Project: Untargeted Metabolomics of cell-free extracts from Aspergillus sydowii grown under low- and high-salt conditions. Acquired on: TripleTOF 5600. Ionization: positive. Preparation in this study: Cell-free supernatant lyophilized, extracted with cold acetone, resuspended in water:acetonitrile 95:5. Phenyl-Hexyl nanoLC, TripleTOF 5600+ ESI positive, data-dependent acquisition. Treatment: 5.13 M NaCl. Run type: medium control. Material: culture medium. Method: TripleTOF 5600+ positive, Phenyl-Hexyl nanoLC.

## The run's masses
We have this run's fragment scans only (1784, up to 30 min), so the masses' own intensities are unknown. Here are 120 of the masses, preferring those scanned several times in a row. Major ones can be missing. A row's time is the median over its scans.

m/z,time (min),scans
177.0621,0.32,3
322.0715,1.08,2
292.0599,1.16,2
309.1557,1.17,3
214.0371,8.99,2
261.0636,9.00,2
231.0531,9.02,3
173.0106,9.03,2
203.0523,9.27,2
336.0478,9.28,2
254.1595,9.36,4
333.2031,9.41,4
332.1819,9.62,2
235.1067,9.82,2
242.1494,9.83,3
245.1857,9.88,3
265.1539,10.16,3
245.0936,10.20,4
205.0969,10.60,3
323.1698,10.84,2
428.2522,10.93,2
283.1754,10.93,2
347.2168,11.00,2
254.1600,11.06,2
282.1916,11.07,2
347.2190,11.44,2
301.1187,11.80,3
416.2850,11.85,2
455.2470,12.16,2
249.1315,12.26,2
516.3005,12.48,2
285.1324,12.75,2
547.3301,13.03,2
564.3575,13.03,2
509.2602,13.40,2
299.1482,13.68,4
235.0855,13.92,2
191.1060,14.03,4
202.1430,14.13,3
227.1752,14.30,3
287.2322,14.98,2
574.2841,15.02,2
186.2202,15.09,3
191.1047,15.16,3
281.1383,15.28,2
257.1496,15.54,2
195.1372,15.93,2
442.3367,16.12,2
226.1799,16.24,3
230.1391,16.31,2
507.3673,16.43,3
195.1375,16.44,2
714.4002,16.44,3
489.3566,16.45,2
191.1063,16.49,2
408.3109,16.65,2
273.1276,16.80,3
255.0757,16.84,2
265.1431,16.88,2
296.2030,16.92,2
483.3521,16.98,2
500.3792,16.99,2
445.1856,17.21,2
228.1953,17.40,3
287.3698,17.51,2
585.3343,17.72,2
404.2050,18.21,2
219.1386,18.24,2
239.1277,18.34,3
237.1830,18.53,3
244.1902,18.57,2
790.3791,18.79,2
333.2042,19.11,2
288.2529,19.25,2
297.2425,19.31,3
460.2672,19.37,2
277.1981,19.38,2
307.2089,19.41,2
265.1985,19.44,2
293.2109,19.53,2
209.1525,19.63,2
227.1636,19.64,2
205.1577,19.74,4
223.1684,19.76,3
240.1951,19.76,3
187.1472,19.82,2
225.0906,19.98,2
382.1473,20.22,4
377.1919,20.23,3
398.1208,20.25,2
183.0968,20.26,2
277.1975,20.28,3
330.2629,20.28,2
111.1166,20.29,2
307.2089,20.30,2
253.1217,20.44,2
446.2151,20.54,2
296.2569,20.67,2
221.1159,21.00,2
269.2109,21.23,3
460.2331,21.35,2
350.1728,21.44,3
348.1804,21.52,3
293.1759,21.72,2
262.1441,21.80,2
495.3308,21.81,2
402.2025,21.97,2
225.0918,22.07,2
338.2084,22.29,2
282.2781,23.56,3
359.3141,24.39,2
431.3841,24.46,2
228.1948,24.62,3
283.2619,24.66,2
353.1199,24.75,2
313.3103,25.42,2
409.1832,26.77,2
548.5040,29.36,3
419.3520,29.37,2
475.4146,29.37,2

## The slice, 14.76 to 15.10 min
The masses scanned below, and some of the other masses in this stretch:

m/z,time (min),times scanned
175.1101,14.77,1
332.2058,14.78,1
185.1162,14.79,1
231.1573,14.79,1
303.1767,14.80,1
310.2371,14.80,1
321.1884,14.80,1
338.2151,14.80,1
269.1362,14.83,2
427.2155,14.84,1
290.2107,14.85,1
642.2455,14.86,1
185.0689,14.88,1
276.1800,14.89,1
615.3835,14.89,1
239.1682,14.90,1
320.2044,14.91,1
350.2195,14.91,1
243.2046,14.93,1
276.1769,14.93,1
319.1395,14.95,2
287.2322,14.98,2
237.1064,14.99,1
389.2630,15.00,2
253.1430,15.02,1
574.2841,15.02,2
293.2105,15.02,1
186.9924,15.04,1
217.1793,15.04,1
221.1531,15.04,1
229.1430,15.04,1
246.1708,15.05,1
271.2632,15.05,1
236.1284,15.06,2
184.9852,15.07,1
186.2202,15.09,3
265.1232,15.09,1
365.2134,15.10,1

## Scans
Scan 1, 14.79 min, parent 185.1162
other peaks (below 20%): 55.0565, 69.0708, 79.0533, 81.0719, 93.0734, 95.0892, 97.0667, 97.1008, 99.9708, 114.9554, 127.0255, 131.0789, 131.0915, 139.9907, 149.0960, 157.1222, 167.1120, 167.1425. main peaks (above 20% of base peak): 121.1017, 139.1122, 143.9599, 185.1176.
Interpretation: Ion formula C10H17O3+; adduct and structure open. (p = 1.00).
Peak assignments:
  m/z 69.0708 C5H9+
  m/z 79.0533 C6H7+
  m/z 97.1008 C7H13+ (loss of C3H4O3)
  m/z 121.1017 C9H13+ (loss of CH2O2 + H2O)
  m/z 139.1122 C9H15O+ (loss of CH2O2)
  m/z 149.0960 C10H13O+ (loss of 2 H2O)
  m/z 157.1222 C9H17O2+ (loss of CO)
  m/z 185.1176 C10H17O3+ (precursor)

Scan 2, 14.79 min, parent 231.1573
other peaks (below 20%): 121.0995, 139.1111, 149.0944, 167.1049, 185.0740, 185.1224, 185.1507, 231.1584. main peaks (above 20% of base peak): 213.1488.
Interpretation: Best ion formula, uncertain: C12H23O4+. Another ion of the same compound would help confirm this. (p = 0.61).
Peak assignments:
  m/z 121.0995 C9H13+
  m/z 139.1111 C9H15O+ (loss of C3H8O3)
  m/z 149.0944 C10H13O+
  m/z 213.1488 C12H21O3+ (loss of H2O)
  m/z 231.1584 C12H23O4+ (precursor)

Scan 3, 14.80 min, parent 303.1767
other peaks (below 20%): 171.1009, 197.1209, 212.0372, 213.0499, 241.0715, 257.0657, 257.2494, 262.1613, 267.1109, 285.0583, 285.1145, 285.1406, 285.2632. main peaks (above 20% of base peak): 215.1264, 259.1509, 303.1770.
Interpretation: Best ion formula, uncertain: C15H27O6+. Another ion of the same compound would help confirm this. (p = 0.80).
Peak assignments:
  m/z 171.1009 C9H15O3+
  m/z 215.1264 C11H19O4+ (loss of C4H8O2)
  m/z 303.1770 C15H27O6+ (precursor)

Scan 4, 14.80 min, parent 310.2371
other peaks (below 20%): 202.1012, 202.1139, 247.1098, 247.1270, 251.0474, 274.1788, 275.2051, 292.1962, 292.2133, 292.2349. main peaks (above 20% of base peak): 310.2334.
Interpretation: Best ion formula, uncertain: C16H33NNaO3+. Another ion of the same compound would help confirm this.

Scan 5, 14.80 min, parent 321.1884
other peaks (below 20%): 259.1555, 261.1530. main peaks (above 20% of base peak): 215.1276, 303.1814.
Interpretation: C15H29O7+; most likely C15H28O7 as [M+H]+. No structure assigned. (p = 0.96).
Peak assignments:
  m/z 215.1276 C11H19O4+
  m/z 259.1555 C13H23O5+ (loss of C2H6O2)
  m/z 303.1814 C15H27O6+ (loss of H2O)
Candidates for C15H28O7 [M+H]+, with the chance of each:
  O=C(O)CCCCCCCC(=O)OCCOCCOCCO (in silico), p=20%
  O=C(CCCCCCCC(=O)OCCOCCO)OCCO (in silico), p=3%
  other, p=77%

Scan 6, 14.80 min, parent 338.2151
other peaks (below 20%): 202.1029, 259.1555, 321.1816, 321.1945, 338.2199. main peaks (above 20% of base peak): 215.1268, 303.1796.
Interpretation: Comes out with scan 5, and together they fit one molecule, C15H28O7, as [M+H]+ there and [M+NH4]+ here. So this ion is probably C15H32NO7+.

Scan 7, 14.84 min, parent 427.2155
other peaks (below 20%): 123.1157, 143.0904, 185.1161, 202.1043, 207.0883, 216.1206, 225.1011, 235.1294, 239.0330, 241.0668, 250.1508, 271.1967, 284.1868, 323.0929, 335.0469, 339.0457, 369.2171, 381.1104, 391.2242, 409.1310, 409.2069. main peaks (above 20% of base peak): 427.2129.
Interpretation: Losses from the precursor: H2O to 409.2069. Ranked ion formulas (unconfirmed): C17H32N4NaO7+, score 0.17. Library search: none.

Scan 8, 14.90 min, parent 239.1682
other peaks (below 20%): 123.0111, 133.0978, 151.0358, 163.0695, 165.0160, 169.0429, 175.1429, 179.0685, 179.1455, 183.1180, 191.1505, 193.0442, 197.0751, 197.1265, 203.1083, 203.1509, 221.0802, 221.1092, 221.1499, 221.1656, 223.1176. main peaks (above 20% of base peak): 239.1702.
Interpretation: Formula: undetermined. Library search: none.

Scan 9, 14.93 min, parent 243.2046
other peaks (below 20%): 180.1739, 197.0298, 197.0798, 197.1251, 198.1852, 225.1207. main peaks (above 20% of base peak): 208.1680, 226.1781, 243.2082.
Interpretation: C13H27N2O2+; most likely C13H26N2O2 as [M+H]+. No structure assigned. (p = 0.82). Likely class: Fatty Acyls.
Peak assignments:
  m/z 180.1739 C12H22N+ (loss of CH5NO2)
  m/z 198.1852 C12H24NO+ (loss of CH3NO)
  m/z 208.1680 C13H22NO+ (loss of H2O + NH3)
  m/z 226.1781 C13H24NO2+ (loss of NH3)
  m/z 243.2082 C13H27N2O2+ (precursor)
Candidates for C13H26N2O2 [M+H]+, with the chance of each:
  tridecanediamide, NC(=O)CCCCCCCCCCCC(N)=O, p=39%
  other, p=61%

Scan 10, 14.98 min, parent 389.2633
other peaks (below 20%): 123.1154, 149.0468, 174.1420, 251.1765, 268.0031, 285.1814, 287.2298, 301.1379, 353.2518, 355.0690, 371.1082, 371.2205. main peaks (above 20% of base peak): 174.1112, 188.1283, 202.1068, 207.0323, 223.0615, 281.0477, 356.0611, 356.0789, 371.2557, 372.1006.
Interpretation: Losses from the precursor: H2O to 371.2557. Formula: undetermined. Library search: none.

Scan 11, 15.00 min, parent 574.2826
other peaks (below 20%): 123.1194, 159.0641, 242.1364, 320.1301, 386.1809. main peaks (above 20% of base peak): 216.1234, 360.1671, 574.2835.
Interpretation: Best ion formula, uncertain: C27H44NO12+. (p = 0.78).
Peak assignments:
  m/z 159.0641 C7H11O4+
  m/z 216.1234 C10H18NO4+
  m/z 242.1364 C12H20NO4+
  m/z 360.1671 C16H26NO8+
  m/z 386.1809 C18H28NO8+
  m/z 574.2835 C27H44NO12+ (precursor)

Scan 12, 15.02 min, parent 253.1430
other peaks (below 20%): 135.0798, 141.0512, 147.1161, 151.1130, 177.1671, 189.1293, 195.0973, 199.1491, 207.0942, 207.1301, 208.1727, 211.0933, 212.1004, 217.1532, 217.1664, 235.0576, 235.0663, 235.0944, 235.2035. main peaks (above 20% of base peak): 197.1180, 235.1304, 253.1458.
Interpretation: Best ion formula, uncertain: C14H21O4+.

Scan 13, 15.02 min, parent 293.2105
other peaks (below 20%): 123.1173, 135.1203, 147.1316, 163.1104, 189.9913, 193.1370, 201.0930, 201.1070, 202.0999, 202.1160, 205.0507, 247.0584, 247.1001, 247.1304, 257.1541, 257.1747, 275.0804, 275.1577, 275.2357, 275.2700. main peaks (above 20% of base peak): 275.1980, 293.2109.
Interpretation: Best ion formula, uncertain: C18H29O3+. (p = 0.59).
Peak assignments:
  m/z 123.1173 C9H15+
  m/z 163.1104 C11H15O+
  m/z 275.1980 C18H27O2+ (loss of H2O)
  m/z 293.2109 C18H29O3+ (precursor)

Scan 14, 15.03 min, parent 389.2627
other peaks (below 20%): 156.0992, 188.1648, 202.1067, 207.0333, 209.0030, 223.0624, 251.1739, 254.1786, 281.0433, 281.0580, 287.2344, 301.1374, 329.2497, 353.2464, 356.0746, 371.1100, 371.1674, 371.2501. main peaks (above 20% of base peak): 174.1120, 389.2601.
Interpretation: Losses from the precursor: H2O to 371.2501. Ranked ion formulas (unconfirmed): C19H37N2O6+, score 0.32. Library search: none.

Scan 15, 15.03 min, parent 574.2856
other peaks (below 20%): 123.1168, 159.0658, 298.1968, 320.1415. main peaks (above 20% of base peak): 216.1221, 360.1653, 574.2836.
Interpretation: Best ion formula, uncertain: C27H44NO12+. This scan alone may not settle the call. (p = 0.76).
Peak assignments:
  m/z 123.1168 C9H15+
  m/z 159.0658 C7H11O4+
  m/z 216.1221 C10H18NO4+
  m/z 360.1653 C16H26NO8+
  m/z 574.2836 C27H44NO12+ (precursor)

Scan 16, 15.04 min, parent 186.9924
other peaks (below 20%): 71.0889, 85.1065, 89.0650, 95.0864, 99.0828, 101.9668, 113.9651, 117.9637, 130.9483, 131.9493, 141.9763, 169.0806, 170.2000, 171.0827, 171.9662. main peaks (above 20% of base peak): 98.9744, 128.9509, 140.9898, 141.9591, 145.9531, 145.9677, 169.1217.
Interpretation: Reads as inorganic or metal-containing ion. (p = 0.80)

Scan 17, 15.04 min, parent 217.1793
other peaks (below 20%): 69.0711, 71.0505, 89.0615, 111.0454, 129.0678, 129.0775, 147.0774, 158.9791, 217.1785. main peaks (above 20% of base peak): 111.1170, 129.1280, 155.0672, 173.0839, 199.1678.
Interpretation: C12H25O3+; most likely C12H24O3 as [M+H]+. No structure assigned. (p = 0.95).
Peak assignments:
  m/z 69.0711 C5H9+
  m/z 71.0505 C4H7O+
  m/z 111.1170 C8H15+
  m/z 129.1280 C8H17O+ (loss of C4H8O2)
  m/z 199.1678 C12H23O2+ (loss of H2O)
  m/z 217.1785 C12H25O3+ (precursor)
Candidates for C12H24O3 [M+H]+, with the chance of each:
  CC(C)C(=O)OCC(C)(C)C(O)C(C)C, p=20%
  3-hydroxy-2,4,4-trimethylpentyl 2-methylpropanoate, CC(C)C(=O)OCC(C)C(O)C(C)(C)C, p=3%
  Propanoic acid, 2-methyl-, 2-ethyl-3-hydroxyhexyl ester, CCCC(O)C(CC)COC(=O)C(C)C, p=3%
  other, p=74%

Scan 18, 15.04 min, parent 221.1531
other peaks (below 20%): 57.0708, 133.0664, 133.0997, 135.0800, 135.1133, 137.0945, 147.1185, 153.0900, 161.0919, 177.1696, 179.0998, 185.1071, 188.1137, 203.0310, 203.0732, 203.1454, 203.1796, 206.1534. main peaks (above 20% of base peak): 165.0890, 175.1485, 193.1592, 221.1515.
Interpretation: C14H21O2+; most likely C14H20O2 as [M+H]+. No structure assigned. This scan alone may not settle the call. (p = 0.81).
Peak assignments:
  m/z 57.0708 C4H9+
  m/z 133.0997 C10H13+ (loss of C4H8O2)
  m/z 135.0800 C9H11O+ (loss of C5H10O)
  m/z 137.0945 C9H13O+ (loss of C5H8O)
  m/z 153.0900 C9H13O2+ (loss of C5H8)
  m/z 175.1485 C13H19+ (loss of CH2O2)
  m/z 193.1592 C13H21O+ (loss of CO)
  m/z 221.1515 C14H21O2+ (precursor)
Candidates for C14H20O2 [M+H]+, with the chance of each:
  2,6-Di-tert-butyl-1,4-benzoquinone, CC(C)(C)C1=CC(=O)C=C(C(C)(C)C)C1=O, p=24%
  3,5-Di-tert-butyl-o-benzoquinone, CC(C)(C)C1=CC(=O)C(=O)C(C(C)(C)C)=C1, p=8%
  CC(C)(C)C1=CC(=O)C(C(C)(C)C)=CC1=O, p=5%
  other, p=63%

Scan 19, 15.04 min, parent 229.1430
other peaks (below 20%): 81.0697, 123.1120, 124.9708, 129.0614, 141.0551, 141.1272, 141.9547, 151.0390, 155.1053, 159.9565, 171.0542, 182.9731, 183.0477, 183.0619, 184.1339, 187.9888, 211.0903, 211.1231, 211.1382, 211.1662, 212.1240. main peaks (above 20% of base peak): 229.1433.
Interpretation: Best ion formula, uncertain: C12H21O4+. Another ion of the same compound would help confirm this.

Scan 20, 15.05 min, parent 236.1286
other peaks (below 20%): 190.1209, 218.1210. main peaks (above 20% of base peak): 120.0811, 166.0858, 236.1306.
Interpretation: Best ion formula, uncertain: C13H18NO3+. (p = 0.81). Likely class: Carboxylic acids and derivatives.
Peak assignments:
  m/z 120.0811 C8H10N+
  m/z 166.0858 C9H12NO2+ (loss of C4H6O)
  m/z 190.1209 C12H16NO+ (loss of CH2O2)
  m/z 236.1306 C13H18NO3+ (precursor)
Candidates for C13H17NO3 [M+H]+, with the chance of each:
  2-(2-methylpropanoylamino)-3-phenylpropanoic acid, CC(C)C(=O)NC(Cc1ccccc1)C(=O)O, p=29%
  Phe-C4:0, CCCC(=O)NC(Cc1ccccc1)C(=O)O, p=16%
  other, p=55%

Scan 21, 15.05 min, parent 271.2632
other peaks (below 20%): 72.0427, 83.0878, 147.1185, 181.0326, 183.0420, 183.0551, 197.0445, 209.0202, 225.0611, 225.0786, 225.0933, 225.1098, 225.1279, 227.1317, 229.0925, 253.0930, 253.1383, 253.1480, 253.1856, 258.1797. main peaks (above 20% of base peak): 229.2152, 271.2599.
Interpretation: Losses from the precursor: C3H6 to 229.2152. Formula: undetermined. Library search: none.

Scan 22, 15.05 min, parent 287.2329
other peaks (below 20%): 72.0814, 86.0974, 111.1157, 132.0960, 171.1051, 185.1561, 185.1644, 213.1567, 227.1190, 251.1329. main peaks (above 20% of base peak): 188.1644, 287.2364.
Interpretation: Ranked ion formulas (unconfirmed): C15H31N2O3+, score 0.52. The first would be C15H30N2O3 as [M+H]+. Under C15H31N2O3+: peaks explained: 188.1644 C10H22NO2+, 185.1644 C10H21N2O+, 111.1157 C8H15+, 86.0974 C5H12N+, 72.0814 C4H10N+. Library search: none.

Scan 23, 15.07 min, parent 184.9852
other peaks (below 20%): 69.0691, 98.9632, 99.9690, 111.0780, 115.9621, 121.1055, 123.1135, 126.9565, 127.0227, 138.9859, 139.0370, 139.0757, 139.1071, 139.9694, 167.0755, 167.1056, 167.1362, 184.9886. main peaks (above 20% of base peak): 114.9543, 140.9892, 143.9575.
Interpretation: Reads as inorganic or metal-containing ion. (p = 0.80)

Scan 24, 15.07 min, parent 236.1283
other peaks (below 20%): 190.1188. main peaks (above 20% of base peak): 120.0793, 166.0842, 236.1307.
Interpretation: Best ion formula, uncertain: C13H18NO3+. Some main peaks are unassigned, so the spectrum may be mixed.

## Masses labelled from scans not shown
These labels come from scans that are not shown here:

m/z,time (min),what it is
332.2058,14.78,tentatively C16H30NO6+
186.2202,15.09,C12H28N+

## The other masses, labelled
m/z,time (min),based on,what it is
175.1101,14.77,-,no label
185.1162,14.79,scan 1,C10H17O3+
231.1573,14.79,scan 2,tentatively C12H23O4+
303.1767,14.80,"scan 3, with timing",probably [M+H-H2O]+ of the molecule that gives 321.1884 (C15H28O7)
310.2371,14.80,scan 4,tentatively C16H33NNaO3+
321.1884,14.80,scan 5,probably C15H28O7 [M+H]+
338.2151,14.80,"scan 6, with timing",probably [M+NH4]+ of the molecule that gives 321.1884 (C15H28O7)
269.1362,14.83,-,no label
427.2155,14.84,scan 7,no label
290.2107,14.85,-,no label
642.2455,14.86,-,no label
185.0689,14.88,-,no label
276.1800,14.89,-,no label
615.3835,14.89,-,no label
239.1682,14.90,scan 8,no label
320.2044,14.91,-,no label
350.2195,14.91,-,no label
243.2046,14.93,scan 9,probably C13H26N2O2 [M+H]+
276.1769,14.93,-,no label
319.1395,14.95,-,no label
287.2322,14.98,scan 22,no label
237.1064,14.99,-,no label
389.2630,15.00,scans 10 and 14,no label
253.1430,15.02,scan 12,tentatively C14H21O4+
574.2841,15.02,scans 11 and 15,tentatively C27H44NO12+
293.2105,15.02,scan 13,tentatively C18H29O3+
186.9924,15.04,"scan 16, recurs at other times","probably an inorganic or metal-containing ion (perhaps background, or a peak's tail)"
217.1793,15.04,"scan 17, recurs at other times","probably C12H24O3 [M+H]+ (perhaps background, or a peak's tail)"
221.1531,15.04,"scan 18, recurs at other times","probably C14H20O2 [M+H]+ (perhaps background, or a peak's tail)"
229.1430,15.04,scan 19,tentatively C12H21O4+
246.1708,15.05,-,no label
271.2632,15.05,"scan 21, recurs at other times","no label (perhaps background, or a peak's tail)"
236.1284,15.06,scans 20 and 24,tentatively C13H18NO3+
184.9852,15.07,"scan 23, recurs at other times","probably an inorganic or metal-containing ion (perhaps background, or a peak's tail)"
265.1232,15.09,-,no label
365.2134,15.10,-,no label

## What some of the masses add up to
- At 14.80 min, 3 masses probably come from one molecule, C15H28O7: 321.1884 [M+H]+, 338.2151 [M+NH4]+ and 303.1767 [M+H-H2O]+.